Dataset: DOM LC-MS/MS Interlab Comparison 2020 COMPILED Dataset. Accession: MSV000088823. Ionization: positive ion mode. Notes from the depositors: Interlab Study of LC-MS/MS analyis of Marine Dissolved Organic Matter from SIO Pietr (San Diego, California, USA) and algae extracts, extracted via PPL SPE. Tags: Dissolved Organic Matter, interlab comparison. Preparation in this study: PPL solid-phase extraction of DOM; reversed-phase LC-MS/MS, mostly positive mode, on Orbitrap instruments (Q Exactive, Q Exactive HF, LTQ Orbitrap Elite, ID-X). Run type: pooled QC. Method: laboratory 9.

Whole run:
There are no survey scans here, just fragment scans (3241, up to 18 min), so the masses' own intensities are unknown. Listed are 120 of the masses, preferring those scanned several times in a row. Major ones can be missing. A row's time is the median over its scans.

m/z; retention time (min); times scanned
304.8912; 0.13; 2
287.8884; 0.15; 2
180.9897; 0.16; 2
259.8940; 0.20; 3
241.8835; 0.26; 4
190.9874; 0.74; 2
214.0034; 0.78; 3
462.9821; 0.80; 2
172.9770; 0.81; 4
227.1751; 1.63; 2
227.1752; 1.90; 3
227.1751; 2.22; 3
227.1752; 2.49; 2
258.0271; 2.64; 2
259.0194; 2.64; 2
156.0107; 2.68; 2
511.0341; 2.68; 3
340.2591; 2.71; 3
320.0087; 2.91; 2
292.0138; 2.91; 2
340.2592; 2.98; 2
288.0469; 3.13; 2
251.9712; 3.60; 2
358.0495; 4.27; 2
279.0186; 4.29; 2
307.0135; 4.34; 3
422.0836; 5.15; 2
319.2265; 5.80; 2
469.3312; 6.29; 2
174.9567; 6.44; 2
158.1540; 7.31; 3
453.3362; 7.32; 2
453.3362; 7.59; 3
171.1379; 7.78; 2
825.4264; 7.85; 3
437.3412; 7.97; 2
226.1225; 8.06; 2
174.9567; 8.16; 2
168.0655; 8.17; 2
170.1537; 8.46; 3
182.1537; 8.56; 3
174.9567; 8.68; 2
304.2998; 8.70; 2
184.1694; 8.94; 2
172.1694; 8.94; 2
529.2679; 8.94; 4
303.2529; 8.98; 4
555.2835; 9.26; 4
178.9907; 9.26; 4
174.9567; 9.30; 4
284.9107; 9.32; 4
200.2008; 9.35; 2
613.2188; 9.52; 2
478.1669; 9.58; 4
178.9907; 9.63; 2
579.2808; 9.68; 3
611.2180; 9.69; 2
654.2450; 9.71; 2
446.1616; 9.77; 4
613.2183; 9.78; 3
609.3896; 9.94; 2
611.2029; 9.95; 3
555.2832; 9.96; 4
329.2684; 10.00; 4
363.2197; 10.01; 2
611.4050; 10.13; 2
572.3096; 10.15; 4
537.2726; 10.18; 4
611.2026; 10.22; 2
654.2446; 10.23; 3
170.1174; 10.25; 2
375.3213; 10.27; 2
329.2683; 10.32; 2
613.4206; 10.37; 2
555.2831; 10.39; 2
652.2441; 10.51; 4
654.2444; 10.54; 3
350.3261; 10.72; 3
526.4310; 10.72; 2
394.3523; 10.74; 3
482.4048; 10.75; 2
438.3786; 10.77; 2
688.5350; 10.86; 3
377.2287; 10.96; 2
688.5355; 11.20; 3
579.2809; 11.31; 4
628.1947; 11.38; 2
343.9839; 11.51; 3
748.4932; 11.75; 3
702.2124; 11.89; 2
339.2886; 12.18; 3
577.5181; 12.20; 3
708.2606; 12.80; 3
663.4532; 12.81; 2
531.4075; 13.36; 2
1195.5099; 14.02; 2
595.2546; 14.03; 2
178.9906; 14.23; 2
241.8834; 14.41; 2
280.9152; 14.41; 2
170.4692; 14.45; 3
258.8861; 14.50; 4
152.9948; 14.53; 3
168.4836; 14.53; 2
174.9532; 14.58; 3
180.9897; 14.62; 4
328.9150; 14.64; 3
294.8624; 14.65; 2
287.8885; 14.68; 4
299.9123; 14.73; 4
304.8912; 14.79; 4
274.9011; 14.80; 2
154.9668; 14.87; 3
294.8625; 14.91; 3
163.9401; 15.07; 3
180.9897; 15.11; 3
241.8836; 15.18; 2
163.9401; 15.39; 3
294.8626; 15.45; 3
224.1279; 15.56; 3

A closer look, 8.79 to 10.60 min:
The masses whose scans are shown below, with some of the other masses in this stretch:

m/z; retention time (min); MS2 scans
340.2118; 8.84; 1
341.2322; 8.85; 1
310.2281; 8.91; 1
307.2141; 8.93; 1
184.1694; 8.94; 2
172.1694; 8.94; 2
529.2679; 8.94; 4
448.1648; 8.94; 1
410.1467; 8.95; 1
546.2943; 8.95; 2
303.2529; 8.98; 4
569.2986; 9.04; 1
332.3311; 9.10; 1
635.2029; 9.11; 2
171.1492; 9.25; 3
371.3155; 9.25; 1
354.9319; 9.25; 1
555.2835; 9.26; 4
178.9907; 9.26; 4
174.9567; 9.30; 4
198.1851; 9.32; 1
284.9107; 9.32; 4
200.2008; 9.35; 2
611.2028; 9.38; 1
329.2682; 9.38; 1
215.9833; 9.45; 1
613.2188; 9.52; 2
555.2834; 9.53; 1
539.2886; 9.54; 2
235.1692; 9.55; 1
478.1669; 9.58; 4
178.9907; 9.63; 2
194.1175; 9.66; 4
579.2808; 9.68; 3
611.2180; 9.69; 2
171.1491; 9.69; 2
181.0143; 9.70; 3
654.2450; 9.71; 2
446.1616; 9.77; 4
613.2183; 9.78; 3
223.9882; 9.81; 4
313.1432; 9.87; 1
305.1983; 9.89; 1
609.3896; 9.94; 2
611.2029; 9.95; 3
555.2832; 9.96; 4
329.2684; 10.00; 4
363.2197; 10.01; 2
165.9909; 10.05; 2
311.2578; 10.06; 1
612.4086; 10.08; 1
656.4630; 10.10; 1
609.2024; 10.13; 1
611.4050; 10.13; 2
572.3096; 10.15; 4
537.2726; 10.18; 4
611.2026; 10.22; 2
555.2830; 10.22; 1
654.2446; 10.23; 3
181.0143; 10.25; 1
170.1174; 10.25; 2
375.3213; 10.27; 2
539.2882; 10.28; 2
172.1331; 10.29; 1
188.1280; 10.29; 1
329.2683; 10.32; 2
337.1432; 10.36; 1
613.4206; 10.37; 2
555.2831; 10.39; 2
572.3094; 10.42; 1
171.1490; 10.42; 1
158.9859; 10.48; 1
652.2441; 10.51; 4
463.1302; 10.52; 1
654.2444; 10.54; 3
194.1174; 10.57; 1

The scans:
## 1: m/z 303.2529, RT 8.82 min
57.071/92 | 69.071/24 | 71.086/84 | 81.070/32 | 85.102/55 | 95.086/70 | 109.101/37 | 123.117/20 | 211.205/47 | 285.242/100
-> C17H34O4, seen as [M+H]+: MG 14:0. Branching and the place of the chain on the backbone are not determined. Compound class: monoacylglycerol.

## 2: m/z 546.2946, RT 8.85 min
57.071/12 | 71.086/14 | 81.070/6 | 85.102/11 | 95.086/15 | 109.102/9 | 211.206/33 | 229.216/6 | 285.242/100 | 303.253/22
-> Tentatively the lipid SQMG 14:0 (C23H44O11S, [M+NH4]+).

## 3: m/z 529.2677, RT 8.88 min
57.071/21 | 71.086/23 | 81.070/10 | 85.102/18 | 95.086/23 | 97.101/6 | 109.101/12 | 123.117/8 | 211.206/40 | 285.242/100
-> Comes out with scan 2, and together they fit one molecule, C23H44O11S, as [M+NH4]+ there and [M+H]+ here. Likely the lipid SQMG 14:0 (C23H44O11S, [M+H]+).

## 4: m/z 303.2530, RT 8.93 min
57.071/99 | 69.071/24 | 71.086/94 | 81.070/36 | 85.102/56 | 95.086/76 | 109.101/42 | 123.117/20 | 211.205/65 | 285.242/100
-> C17H34O4, seen as [M+H]+: MG 14:0.

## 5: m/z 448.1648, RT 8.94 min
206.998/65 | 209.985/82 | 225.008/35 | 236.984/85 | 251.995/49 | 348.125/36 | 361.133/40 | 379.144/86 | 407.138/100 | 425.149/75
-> Unassigned.

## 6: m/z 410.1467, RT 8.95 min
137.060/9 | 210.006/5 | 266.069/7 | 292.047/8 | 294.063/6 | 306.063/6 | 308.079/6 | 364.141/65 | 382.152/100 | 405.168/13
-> Losses from the precursor: CO to 382.152, CH2O2 to 364.141.

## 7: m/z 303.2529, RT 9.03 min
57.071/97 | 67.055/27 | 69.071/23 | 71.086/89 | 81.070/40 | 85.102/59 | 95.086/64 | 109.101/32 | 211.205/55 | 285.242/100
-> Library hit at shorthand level: MG 14:0 | C17H34O4 | [M+H]+.

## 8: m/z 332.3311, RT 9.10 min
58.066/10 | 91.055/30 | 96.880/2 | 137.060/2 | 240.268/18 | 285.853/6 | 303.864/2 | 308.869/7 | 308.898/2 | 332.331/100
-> [M]+ of C23H42N: Benzyl-dimethyl-tetradecylammonium, CCCCCCCCCCCCCC[N+](C)(C)Cc1ccccc1, or an isomer much like it. Likely class: Benzene and substituted derivatives.
Possible structures for C23H42N [M]+ (probability):
Benzyl-dimethyl-tetradecylammonium, CCCCCCCCCCCCCC[N+](C)(C)Cc1ccccc1 (46%)
not listed (54%)

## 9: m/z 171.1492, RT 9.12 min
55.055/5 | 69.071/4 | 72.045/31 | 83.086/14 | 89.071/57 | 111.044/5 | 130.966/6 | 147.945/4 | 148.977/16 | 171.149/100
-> Likely formula C9H18N2O ([M+H]+, ion C9H19N2O+).
Possible structures for C9H18N2O [M+H]+ (probability):
3-Cyclohexyl-1,1-dimethylurea, CN(C)C(=O)NC1CCCCC1 (26%)
not listed (74%)

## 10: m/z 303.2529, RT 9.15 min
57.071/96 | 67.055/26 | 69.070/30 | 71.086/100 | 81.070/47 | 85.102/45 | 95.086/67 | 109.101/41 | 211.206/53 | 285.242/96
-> [M+H]+ of MG 14:0, C17H34O4; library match, given at the level the spectrum supports. Compound class: monoacylglycerol.

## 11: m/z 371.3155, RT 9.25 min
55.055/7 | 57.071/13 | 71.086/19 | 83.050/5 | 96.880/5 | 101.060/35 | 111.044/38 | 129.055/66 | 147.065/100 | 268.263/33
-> Tentative: Di(2-ethylhexyl) adipate (C22H42O4, [M+H]+), CCCCC(CC)COC(=O)CCCCC(=O)OCC(CC)CCCC, or a close isomer. (Lipids and lipid-like molecules > Fatty Acyls)

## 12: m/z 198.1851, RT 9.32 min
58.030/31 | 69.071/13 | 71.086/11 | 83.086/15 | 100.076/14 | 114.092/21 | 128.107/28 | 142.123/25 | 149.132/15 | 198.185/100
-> Losses from the precursor: C4H8 to 142.123. Likely formula C12H23NO ([M+H]+, ion C12H24NO+).

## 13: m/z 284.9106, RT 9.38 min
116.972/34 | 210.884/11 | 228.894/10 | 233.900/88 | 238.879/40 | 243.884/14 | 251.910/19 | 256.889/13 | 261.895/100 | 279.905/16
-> Reads as inorganic or metal-containing ion.

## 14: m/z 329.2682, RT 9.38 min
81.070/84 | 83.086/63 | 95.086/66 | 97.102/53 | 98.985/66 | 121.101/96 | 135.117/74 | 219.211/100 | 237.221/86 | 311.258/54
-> Lipid MG 16:1 (C19H36O4, [M+H]+); chains and positions are not fixed.

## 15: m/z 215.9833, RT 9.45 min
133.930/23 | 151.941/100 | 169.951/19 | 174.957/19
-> Reads as inorganic or metal-containing ion.

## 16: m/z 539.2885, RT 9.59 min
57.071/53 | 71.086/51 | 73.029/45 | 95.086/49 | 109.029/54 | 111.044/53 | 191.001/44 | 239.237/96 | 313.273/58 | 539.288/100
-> No annotation.

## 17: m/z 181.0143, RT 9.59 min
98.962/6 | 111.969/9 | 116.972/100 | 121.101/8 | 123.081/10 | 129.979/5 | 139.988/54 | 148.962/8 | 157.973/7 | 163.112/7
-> Reads as inorganic or metal-containing ion.

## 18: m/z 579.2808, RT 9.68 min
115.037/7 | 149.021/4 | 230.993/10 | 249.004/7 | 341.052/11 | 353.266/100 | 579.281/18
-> Likely the lipid SQMG 16:0 (C25H48O11S, [M+Na]+).

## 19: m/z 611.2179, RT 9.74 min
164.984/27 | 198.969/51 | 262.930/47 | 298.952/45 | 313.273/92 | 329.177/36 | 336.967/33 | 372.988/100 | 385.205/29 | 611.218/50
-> Unknown.

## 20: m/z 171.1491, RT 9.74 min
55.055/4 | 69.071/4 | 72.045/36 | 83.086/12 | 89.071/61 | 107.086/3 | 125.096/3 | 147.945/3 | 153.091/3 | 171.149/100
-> [M+H]+ of C9H18N2O; a weak lead is 3-Cyclohexyl-1,1-dimethylurea, CN(C)C(=O)NC1CCCCC1 or something close to it.
Possible structures for C9H18N2O [M+H]+ (probability):
3-Cyclohexyl-1,1-dimethylurea, CN(C)C(=O)NC1CCCCC1 (32%)
not listed (68%)

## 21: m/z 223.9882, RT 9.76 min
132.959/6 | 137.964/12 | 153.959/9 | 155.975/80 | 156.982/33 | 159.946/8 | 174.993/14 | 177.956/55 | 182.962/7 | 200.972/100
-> Reads as inorganic or metal-containing ion.

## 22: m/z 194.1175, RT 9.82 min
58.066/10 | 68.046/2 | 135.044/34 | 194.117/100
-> Likely formula C11H15NO2 ([M+H]+, ion C11H16NO2+).
Possible structures for C11H15NO2 [M+H]+ (probability):
1,3-Benzodioxolylbutanamine, CCC(N)Cc1ccc2c(c1)OCO2 (24%)
3-[[ethyl(methyl)amino]methyl]benzoic acid, CCN(C)Cc1cccc(C(=O)O)c1 (4%)
not listed (72%)

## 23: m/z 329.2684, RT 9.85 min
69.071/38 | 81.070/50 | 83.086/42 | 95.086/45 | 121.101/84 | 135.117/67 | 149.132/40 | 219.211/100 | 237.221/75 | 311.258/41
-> Composition C19H37O4+; not identified further. Likely class: Glycerolipids.

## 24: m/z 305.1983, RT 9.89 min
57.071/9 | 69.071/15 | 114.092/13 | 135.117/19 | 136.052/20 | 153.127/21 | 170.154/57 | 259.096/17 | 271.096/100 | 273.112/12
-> No confident match or formula.

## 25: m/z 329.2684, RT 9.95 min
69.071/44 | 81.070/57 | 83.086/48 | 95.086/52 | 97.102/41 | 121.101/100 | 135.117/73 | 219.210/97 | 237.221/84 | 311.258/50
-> Composition C19H37O4+; not identified further. Likely class: Glycerolipids.

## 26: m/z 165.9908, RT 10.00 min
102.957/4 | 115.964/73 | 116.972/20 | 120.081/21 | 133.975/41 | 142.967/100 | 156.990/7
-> Reads as inorganic or metal-containing ion.

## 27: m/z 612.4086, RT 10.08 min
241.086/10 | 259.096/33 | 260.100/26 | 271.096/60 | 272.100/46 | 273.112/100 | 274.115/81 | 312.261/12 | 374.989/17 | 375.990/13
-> Tentatively 6'',7''-dihydro-5',5'''-dicapsaicin, COc1cc(CNC(=O)CCCCC=CC(C)C)cc(-c2cc(CNC(=O)CCCCCCC(C)C)cc(OC)c2O)c1O (C36H54N2O6, [M+H]+). Likely class: Benzene and substituted derivatives. What was isolated is the M+1 isotope of that ion.

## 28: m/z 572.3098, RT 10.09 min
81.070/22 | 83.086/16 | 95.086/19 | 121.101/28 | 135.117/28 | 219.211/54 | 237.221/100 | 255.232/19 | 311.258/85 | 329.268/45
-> Likely the lipid SQMG 16:1 (C25H46O11S, [M+NH4]+).

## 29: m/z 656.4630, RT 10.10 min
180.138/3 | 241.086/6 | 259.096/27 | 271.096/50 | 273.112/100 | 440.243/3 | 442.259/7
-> Candidate ion formulas, none certain: C38H62N3O6+ 0.44.

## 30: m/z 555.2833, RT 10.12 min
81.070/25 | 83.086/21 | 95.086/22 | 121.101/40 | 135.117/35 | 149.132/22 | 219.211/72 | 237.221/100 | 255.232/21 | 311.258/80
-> Likely formula C25H46O11S ([M+H]+, ion C25H47O11S+). Likely class: Glycerolipids.

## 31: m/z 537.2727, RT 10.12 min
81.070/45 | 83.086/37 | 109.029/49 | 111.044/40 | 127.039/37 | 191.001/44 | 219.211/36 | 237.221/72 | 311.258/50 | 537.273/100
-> Comes out with scan 28, and together they fit one molecule, C25H46O11S, as [M+NH4]+ there and [M+H-H2O]+ here. So this ion is probably C25H45O10S+.

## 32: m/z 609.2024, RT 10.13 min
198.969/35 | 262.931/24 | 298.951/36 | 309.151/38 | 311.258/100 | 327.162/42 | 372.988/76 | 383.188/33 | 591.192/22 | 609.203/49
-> Losses from the precursor: H2O to 591.192.

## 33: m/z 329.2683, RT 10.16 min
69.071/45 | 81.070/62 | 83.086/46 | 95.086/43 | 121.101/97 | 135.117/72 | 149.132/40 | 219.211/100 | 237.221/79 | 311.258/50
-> Composition C19H37O4+; not identified further. Likely class: Glycerolipids.

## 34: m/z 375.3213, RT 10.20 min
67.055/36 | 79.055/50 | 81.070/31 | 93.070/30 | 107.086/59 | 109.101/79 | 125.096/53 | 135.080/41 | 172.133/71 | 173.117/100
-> Best ion formula, uncertain: C20H43N2O4+. Another ion of the same compound would help confirm this.

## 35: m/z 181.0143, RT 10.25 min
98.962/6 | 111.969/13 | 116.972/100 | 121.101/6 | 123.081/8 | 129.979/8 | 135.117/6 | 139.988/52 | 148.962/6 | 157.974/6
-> Reads as inorganic or metal-containing ion.

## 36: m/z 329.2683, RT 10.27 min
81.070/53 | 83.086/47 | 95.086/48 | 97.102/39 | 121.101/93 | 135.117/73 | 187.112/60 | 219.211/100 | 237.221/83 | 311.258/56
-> Composition C19H37O4+; not identified further. Likely class: Glycerolipids.

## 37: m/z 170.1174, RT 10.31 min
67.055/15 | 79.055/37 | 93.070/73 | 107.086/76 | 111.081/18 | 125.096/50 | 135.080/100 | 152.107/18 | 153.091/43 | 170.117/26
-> Composition C9H16NO2+; not identified further.

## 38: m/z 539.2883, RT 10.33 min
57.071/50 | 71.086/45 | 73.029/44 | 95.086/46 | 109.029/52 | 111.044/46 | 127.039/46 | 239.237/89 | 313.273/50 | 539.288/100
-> Composition C25H47O10S+; not identified further. Another ion of the same compound would help confirm this.

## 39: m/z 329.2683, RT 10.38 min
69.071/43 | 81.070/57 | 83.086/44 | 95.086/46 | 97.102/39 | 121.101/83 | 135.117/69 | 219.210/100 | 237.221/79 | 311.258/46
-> Composition C19H37O4+; not identified further. Likely class: Glycerolipids.

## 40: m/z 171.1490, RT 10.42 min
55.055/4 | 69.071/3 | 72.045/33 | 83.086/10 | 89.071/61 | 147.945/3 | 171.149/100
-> [M+H]+ of C9H18N2O; a weak lead is 3-Cyclohexyl-1,1-dimethylurea, CN(C)C(=O)NC1CCCCC1 or something close to it.
Possible structures for C9H18N2O [M+H]+ (probability):
3-Cyclohexyl-1,1-dimethylurea, CN(C)C(=O)NC1CCCCC1 (33%)
not listed (67%)

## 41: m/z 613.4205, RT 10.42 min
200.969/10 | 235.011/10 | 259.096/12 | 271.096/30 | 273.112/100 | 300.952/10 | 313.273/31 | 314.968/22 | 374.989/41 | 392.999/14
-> Likely formula C36H56N2O6 ([M+H]+, ion C36H57N2O6+).
Possible structures for C36H56N2O6 [M+H]+ (probability):
COc1cc(CNC(=O)CCCCCCC(C)C)cc(-c2cc(CNC(=O)CCCCCCC(C)C)cc(OC)c2O)c1O (in silico) (18%)
not listed (82%)

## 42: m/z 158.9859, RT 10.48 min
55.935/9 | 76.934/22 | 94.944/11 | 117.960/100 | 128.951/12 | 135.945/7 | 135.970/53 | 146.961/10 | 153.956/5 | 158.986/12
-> Reads as inorganic or metal-containing ion.

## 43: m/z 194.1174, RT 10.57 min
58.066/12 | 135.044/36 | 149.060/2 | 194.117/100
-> Losses from the precursor: C3H9N to 135.044. Likely formula C11H16NO2 ([M]+, ion C11H16NO2+).
Possible structures for C11H16NO2 [M]+ (probability):
(4-carboxyphenyl)methyl-trimethylazanium, C[N+](C)(C)Cc1ccc(C(=O)O)cc1 (53%)
(3-carboxyphenyl)methyl-trimethylazanium, C[N+](C)(C)Cc1cccc(C(=O)O)c1 (6%)
not listed (41%)

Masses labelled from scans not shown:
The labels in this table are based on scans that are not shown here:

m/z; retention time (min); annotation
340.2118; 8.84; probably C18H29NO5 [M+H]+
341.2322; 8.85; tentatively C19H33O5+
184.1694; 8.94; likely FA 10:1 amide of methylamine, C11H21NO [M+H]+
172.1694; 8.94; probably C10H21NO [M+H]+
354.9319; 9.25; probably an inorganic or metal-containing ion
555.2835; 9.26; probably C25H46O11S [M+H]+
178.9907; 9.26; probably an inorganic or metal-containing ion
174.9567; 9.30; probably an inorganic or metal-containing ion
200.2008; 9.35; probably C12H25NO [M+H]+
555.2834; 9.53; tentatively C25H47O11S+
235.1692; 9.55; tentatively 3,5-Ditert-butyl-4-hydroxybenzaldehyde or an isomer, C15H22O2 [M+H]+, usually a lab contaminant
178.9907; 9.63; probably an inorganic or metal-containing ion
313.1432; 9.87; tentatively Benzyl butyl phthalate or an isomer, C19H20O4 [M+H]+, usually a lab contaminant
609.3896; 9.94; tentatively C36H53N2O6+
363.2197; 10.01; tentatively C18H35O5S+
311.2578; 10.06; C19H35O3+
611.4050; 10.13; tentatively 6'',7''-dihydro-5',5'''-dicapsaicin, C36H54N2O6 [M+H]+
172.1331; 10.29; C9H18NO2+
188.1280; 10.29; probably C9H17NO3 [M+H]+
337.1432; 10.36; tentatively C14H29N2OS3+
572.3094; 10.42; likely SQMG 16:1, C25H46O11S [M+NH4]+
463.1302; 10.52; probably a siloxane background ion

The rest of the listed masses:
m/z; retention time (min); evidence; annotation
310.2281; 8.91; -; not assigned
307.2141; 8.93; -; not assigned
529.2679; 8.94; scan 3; likely SQMG 14:0, C23H44O11S [M+H]+
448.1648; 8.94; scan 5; not assigned
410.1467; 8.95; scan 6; not assigned
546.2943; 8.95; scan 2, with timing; probably [M+NH4]+ of the molecule that gives 529.2679 (likely SQMG 14:0)
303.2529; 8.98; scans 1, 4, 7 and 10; putatively MG 14:0, C17H34O4 [M+H]+
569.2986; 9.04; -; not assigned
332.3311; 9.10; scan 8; Benzyl-dimethyl-tetradecylammonium or an isomer, C23H42N [M]+, usually a lab contaminant
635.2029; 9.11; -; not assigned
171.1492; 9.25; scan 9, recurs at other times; probably C9H18N2O [M+H]+ (perhaps background, or a peak's tail)
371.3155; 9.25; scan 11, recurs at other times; tentatively Di(2-ethylhexyl) adipate or an isomer, C22H42O4 [M+H]+, usually a lab contaminant (perhaps background, or a peak's tail)
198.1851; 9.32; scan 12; probably C12H23NO [M+H]+
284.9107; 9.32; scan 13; probably an inorganic or metal-containing ion
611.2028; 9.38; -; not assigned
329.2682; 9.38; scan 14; MG 16:1, C19H36O4 [M+H]+
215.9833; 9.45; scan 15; probably an inorganic or metal-containing ion
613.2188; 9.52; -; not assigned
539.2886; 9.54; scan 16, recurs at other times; not assigned (perhaps background, or a peak's tail)
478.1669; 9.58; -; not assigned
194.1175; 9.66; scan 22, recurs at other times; probably C11H15NO2 [M+H]+ (perhaps background, or a peak's tail)
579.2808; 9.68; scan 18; likely SQMG 16:0, C25H48O11S [M+Na]+
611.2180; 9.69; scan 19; not assigned
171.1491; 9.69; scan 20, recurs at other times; tentatively 3-Cyclohexyl-1,1-dimethylurea or an isomer, C9H18N2O [M+H]+ (perhaps background, or a peak's tail)
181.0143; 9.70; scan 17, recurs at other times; probably an inorganic or metal-containing ion (perhaps background, or a peak's tail)
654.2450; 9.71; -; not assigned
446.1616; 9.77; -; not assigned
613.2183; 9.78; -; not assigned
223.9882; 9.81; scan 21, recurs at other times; probably an inorganic or metal-containing ion (perhaps background, or a peak's tail)
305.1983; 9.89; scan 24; not assigned
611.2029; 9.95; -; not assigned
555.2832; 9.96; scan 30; probably C25H46O11S [M+H]+
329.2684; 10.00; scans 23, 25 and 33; C19H37O4+
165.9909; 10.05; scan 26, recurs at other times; probably an inorganic or metal-containing ion (perhaps background, or a peak's tail)
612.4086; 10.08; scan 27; perhaps an isotope peak of C36H55N2O6+
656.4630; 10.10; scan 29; not assigned
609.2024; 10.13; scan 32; not assigned
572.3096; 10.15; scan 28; likely SQMG 16:1, C25H46O11S [M+NH4]+
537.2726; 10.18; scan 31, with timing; probably [M+H-H2O]+ of the molecule that gives 572.3096 (likely SQMG 16:1)
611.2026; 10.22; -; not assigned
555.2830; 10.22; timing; probably [M+H]+ of the molecule that gives 572.3096 (likely SQMG 16:1)
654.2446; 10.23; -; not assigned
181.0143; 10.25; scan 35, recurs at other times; probably an inorganic or metal-containing ion (perhaps background, or a peak's tail)
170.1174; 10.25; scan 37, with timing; probably [M+H-H2O]+ of the molecule that gives 188.1280 (C9H17NO3)
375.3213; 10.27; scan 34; tentatively C20H43N2O4+
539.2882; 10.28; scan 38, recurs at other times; probably C25H47O10S+ (perhaps background, or a peak's tail)
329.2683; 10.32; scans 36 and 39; C19H37O4+
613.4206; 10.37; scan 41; probably C36H56N2O6 [M+H]+
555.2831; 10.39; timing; probably [M+H]+ of the molecule that gives 572.3094 (likely SQMG 16:1)
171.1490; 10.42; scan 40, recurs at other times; tentatively 3-Cyclohexyl-1,1-dimethylurea or an isomer, C9H18N2O [M+H]+ (perhaps background, or a peak's tail)
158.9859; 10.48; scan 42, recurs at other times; probably an inorganic or metal-containing ion (perhaps background, or a peak's tail)
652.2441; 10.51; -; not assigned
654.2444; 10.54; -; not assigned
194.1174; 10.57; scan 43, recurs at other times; probably C11H16NO2 [M]+ (perhaps background, or a peak's tail)

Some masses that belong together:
- At 8.94 min, 2 masses probably come from one molecule, likely SQMG 14:0 (C23H44O11S): 529.2679 [M+H]+ and 546.2943 [M+NH4]+.
- At 10.15 min, 3 masses probably come from one molecule, likely SQMG 16:1 (C25H46O11S): 572.3096 [M+NH4]+, 555.2830 [M+H]+ and 537.2726 [M+H-H2O]+.
- At 10.29 min, 2 masses probably come from one molecule, C9H17NO3: 188.1280 [M+H]+ and 170.1174 [M+H-H2O]+.
- At 10.42 min, 2 masses probably come from one molecule, likely SQMG 16:1 (C25H46O11S): 572.3094 [M+NH4]+ and 555.2831 [M+H]+.